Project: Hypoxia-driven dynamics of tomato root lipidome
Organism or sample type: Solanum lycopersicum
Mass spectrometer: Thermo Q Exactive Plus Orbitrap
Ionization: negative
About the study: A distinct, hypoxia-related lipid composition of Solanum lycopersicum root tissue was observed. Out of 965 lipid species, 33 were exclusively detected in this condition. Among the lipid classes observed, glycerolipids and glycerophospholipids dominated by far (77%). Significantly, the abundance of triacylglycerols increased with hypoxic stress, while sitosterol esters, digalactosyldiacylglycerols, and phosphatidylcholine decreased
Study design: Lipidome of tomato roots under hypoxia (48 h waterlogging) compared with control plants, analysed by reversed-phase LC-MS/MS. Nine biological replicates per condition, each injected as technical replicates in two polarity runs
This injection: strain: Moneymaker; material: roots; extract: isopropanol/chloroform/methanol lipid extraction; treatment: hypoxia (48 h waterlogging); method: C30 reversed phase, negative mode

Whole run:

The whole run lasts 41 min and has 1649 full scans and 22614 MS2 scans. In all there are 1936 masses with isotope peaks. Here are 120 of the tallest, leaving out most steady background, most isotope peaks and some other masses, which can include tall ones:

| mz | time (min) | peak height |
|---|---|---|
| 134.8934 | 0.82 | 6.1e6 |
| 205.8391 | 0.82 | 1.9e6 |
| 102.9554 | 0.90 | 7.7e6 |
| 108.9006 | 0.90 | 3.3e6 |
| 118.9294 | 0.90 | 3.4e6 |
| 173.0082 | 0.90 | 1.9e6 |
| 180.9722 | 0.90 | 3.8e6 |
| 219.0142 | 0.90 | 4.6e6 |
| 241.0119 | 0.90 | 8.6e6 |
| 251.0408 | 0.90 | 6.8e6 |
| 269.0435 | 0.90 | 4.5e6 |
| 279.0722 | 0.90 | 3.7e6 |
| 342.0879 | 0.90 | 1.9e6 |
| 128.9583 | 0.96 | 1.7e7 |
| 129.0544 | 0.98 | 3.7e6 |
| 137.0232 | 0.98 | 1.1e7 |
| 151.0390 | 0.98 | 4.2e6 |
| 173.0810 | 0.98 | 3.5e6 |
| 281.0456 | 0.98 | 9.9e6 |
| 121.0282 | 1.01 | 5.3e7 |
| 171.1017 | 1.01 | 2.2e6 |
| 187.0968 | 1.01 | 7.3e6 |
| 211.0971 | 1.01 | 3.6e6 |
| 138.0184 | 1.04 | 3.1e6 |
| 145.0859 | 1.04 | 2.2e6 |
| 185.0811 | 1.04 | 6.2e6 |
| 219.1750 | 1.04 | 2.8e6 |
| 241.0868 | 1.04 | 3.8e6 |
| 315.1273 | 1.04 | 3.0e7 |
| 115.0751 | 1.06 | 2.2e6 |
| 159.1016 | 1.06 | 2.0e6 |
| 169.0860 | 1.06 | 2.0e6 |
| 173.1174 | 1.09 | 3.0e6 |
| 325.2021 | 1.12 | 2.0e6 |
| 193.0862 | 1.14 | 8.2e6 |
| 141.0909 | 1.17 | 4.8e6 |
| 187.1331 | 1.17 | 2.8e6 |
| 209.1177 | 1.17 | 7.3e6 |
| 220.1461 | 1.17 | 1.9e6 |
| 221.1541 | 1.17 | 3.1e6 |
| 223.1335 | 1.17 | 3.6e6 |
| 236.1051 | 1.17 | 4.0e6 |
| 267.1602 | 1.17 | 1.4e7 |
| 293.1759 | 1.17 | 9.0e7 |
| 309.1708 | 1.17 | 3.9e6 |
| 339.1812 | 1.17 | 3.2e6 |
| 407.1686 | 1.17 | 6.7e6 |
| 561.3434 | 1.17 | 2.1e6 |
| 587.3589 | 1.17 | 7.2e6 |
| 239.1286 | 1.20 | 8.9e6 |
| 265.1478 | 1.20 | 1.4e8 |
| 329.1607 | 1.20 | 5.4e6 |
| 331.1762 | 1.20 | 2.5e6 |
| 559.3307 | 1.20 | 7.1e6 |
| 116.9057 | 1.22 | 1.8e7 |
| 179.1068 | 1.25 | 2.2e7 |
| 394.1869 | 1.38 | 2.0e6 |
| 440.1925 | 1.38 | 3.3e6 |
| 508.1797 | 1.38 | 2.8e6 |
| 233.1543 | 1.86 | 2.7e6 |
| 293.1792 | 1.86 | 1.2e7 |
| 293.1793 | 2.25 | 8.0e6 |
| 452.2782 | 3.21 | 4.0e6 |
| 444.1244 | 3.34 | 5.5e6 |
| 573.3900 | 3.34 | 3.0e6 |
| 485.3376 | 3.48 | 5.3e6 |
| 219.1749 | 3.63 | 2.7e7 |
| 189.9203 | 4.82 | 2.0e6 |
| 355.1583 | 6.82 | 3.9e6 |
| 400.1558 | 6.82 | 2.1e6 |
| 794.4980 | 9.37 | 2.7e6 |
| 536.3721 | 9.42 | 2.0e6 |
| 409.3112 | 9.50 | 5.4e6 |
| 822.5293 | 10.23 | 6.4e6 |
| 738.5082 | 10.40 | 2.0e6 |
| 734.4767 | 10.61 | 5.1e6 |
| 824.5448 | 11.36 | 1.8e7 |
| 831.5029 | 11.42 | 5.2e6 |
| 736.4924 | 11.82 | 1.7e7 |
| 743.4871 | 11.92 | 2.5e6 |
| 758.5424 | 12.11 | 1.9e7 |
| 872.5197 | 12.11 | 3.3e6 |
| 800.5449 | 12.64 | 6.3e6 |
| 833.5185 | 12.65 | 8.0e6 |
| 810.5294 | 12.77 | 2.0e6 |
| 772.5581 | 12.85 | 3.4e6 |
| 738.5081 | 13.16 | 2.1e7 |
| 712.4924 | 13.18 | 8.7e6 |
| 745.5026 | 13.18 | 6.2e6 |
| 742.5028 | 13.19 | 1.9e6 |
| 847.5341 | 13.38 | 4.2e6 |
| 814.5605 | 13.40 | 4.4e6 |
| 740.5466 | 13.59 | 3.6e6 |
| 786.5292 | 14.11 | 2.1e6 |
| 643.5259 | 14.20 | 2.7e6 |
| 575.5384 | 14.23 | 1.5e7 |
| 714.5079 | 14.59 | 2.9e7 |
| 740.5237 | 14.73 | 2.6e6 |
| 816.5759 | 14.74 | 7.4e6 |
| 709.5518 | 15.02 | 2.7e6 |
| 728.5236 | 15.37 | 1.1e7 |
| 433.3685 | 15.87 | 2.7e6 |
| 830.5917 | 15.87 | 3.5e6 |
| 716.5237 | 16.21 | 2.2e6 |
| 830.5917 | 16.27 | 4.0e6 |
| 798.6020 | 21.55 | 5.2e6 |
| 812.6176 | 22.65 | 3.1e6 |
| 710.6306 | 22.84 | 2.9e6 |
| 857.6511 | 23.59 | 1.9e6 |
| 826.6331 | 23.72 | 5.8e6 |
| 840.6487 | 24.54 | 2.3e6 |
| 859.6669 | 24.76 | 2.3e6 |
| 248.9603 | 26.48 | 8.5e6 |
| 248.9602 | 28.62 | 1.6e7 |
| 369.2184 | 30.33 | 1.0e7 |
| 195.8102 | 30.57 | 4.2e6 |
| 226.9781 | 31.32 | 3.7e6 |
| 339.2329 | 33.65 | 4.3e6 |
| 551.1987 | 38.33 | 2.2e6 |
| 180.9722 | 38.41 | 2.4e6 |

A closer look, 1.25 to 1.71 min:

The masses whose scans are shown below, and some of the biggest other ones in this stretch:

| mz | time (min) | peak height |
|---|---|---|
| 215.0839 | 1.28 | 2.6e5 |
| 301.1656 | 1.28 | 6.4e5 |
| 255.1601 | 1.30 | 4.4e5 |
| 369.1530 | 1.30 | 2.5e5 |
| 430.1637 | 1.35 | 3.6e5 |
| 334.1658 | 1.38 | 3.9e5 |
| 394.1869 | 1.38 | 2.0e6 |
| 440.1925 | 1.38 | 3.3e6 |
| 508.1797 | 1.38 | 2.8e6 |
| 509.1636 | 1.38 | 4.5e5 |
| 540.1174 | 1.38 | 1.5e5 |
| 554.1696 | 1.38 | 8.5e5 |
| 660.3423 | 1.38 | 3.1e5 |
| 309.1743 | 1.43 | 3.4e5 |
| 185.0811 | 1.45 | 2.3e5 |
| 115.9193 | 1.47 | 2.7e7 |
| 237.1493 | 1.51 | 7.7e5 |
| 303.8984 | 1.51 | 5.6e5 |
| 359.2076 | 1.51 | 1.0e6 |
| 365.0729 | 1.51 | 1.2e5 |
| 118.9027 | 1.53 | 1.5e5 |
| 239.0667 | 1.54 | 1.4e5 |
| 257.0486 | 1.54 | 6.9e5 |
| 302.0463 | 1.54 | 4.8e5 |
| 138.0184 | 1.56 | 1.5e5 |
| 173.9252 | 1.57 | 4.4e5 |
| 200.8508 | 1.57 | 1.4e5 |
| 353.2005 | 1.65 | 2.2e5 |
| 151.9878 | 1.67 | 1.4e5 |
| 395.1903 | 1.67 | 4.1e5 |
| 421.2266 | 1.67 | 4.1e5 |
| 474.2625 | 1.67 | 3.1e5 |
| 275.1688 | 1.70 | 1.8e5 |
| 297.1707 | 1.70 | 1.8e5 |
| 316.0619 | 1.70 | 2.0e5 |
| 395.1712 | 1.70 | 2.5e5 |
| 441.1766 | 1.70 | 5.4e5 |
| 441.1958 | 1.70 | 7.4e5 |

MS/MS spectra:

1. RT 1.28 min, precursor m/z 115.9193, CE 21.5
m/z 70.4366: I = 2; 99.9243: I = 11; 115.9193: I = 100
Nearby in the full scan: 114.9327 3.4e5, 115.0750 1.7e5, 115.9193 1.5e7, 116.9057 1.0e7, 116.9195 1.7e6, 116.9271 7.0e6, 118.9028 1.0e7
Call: Reads as inorganic or metal-containing ion. This scan alone may not settle the call.

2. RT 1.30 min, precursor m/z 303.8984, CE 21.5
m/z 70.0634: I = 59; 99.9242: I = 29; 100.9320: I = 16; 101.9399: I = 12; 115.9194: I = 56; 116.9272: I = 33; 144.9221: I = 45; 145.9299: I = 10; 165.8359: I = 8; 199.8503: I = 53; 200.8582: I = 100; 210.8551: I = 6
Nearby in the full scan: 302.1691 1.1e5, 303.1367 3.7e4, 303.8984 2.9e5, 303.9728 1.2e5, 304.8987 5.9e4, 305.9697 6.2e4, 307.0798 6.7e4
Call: Reads as inorganic or metal-containing ion.

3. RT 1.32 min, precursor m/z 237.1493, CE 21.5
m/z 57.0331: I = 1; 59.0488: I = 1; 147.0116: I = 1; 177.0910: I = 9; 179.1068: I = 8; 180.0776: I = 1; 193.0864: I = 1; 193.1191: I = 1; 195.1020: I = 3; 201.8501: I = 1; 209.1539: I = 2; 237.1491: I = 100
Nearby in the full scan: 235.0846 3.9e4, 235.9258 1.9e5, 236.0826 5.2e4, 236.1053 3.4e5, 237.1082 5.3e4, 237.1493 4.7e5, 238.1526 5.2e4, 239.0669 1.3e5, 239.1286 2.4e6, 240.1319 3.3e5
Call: Composition C14H21O3-; not identified further. This scan alone may not settle the call.
Peak assignments: 237.1491 precursor; 209.1539 C13H21O2- loss of CO; 195.1020 C11H15O3- loss of C3H6; 193.0864 C11H13O3- loss of C3H8; 179.1068 C11H15O2- loss of C3H6O; 177.0910 C11H13O2- loss of C3H8O

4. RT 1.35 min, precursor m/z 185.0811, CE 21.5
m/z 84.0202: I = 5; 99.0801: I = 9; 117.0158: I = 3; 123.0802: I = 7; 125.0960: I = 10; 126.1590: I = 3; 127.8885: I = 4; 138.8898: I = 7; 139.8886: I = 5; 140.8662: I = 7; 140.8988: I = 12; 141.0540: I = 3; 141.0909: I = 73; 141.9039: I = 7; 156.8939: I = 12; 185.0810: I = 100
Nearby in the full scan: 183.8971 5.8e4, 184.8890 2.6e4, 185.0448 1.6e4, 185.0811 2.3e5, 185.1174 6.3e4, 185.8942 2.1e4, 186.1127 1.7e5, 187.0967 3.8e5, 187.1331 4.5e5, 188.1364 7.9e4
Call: Neutral losses: CO2 to 141.0909, C3H2O3 to 99.0801.

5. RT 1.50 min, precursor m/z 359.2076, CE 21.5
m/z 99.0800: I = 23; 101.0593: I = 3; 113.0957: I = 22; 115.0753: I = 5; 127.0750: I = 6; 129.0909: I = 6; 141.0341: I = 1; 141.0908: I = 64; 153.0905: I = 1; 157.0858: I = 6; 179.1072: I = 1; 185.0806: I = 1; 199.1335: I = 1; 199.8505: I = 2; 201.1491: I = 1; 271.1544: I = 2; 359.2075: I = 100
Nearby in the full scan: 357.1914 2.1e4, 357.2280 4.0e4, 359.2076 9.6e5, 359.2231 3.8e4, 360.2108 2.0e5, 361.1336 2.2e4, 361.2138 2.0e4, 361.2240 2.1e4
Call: Ion formula probably C18H31O7-.

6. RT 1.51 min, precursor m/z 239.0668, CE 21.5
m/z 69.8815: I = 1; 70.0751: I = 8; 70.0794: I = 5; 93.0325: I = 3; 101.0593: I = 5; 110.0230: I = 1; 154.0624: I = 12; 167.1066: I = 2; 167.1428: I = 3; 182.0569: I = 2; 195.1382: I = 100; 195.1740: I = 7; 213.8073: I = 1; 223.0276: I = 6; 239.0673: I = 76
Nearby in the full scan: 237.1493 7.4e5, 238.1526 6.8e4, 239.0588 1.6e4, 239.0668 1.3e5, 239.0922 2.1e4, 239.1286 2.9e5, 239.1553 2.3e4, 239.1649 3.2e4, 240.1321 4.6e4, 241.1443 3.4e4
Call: Composition C10H11N2O5-; not identified further. This scan alone may not settle the call. The spectrum may be mixed.

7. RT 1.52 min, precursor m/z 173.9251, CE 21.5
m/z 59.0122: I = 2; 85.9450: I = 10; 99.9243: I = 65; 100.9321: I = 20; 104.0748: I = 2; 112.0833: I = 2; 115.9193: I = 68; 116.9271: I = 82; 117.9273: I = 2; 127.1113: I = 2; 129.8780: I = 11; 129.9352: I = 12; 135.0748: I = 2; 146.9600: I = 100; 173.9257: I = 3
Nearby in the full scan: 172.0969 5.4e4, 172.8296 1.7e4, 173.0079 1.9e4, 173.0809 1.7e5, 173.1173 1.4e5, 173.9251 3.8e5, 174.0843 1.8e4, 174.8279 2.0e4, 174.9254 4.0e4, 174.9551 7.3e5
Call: Reads as inorganic or metal-containing ion.

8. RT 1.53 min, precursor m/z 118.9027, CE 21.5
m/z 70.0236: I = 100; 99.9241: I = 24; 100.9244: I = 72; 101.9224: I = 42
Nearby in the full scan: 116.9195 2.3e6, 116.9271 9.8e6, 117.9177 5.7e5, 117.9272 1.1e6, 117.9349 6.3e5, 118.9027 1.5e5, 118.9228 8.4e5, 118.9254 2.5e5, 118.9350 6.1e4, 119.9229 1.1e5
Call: Reads as inorganic or metal-containing ion. The spectrum may be mixed.

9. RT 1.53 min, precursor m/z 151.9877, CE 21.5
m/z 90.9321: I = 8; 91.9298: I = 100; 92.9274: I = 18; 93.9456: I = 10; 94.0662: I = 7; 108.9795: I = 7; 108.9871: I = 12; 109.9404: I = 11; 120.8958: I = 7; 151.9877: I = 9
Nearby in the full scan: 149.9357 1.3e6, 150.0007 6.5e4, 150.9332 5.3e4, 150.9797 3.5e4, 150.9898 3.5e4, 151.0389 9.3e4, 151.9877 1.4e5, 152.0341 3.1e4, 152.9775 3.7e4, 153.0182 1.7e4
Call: Reads as inorganic or metal-containing ion.

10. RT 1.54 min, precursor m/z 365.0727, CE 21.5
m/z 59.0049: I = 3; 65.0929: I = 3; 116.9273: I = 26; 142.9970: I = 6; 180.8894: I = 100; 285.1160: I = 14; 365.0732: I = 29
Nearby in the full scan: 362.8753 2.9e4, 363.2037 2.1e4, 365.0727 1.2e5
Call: Reads as inorganic or metal-containing ion.

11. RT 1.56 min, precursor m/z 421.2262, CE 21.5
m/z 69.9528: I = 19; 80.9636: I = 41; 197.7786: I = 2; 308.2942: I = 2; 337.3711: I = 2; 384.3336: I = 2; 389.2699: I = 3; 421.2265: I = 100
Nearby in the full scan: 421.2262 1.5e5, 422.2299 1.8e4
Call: Composition C20H37O7S-; not identified further. This scan alone may not settle the call.

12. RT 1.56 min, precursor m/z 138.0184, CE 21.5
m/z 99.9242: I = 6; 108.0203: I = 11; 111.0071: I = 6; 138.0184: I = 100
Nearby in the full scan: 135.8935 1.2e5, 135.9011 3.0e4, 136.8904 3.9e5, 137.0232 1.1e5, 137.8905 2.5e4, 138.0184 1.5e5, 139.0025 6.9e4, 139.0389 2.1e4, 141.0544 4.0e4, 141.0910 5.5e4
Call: Reads as inorganic or metal-containing ion. This scan alone may not settle the call.

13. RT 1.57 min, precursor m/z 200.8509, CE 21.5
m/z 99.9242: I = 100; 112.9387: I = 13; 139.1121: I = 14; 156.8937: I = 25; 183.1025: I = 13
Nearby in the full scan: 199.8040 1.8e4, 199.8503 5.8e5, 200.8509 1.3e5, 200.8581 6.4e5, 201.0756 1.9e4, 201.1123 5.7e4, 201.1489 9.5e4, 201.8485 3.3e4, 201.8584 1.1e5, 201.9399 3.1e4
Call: Reads as inorganic or metal-containing ion. This scan alone may not settle the call. The spectrum may be mixed.

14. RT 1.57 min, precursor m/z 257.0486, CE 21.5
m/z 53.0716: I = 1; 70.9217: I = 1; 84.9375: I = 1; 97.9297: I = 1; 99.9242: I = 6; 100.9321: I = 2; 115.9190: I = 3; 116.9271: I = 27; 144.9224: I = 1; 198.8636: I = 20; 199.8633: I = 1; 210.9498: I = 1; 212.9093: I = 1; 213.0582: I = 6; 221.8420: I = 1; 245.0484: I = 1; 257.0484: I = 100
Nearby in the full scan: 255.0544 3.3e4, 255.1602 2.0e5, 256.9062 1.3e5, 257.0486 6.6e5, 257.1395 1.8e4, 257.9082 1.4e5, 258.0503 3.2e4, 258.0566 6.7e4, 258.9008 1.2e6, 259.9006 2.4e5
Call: Reads as inorganic or metal-containing ion.

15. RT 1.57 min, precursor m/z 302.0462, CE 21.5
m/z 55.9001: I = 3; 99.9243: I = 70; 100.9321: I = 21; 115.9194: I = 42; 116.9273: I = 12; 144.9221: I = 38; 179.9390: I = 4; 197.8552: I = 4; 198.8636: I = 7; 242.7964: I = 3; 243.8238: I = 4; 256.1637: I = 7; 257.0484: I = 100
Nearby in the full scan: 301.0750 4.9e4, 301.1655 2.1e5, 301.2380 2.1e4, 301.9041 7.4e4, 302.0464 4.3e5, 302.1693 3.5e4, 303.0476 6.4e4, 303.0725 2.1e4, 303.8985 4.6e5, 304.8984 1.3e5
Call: Reads as inorganic or metal-containing ion.

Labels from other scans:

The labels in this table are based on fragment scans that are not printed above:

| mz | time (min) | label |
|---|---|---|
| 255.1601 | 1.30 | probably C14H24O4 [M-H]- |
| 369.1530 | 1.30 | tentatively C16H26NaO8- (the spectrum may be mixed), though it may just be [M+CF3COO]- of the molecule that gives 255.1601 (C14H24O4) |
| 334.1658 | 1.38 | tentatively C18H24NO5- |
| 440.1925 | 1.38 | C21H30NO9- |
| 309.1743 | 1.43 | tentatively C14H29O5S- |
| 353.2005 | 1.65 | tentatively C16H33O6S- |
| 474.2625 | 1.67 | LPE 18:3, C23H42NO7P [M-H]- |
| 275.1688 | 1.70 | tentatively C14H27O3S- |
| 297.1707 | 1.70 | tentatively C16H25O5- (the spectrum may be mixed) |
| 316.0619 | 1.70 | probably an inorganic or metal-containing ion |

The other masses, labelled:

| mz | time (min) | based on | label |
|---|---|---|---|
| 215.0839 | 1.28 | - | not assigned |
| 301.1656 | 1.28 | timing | probably [M+HCOO]- of the molecule that gives 255.1601 (C14H24O4) |
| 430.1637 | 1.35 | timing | probably [M+Cl]- of the molecule that gives 440.1925 (C20H29NO7) |
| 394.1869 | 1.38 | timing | probably [M-H]- of the molecule that gives 440.1925 (C20H29NO7) |
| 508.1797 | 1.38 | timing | probably [M+HCOO+HCOONa]- of the molecule that gives 440.1925 (C20H29NO7) |
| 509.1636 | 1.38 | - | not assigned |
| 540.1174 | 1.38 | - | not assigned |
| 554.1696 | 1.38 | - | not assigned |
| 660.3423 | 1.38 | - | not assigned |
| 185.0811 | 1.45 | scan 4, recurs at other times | not assigned (perhaps background, or a peak's tail) |
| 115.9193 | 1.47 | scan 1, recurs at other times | probably an inorganic or metal-containing ion (perhaps background, or a peak's tail) |
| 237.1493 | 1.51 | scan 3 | probably C14H21O3- |
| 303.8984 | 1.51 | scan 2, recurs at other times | probably an inorganic or metal-containing ion (perhaps background, or a peak's tail) |
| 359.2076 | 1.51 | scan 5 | tentatively C18H31O7- |
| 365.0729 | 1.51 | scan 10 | probably an inorganic or metal-containing ion |
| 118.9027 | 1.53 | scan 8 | probably an inorganic or metal-containing ion |
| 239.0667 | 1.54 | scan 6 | probably C10H11N2O5- (the spectrum may be mixed) |
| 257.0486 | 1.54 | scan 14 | probably an inorganic or metal-containing ion |
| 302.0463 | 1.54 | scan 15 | probably an inorganic or metal-containing ion |
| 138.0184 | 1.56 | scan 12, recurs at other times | probably an inorganic or metal-containing ion (perhaps background, or a peak's tail) |
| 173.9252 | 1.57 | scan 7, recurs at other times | probably an inorganic or metal-containing ion (perhaps background, or a peak's tail) |
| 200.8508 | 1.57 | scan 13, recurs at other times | probably an inorganic or metal-containing ion (perhaps background, or a peak's tail) |
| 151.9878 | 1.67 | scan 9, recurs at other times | probably an inorganic or metal-containing ion (perhaps background, or a peak's tail) |
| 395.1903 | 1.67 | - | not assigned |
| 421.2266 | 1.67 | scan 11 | probably C20H37O7S- |
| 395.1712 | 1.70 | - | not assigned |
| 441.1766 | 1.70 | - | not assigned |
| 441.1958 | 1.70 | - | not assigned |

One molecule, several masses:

- At 1.30 min, 2 masses probably come from one molecule, C14H24O4: 255.1601 [M-H]- and 301.1656 [M+HCOO]-.
- At 1.38 min, 4 masses probably come from one molecule, C20H29NO7: 440.1925 [M+HCOO]-, 394.1869 [M-H]-, 430.1637 [M+Cl]- and 508.1797 [M+HCOO+HCOONa]-.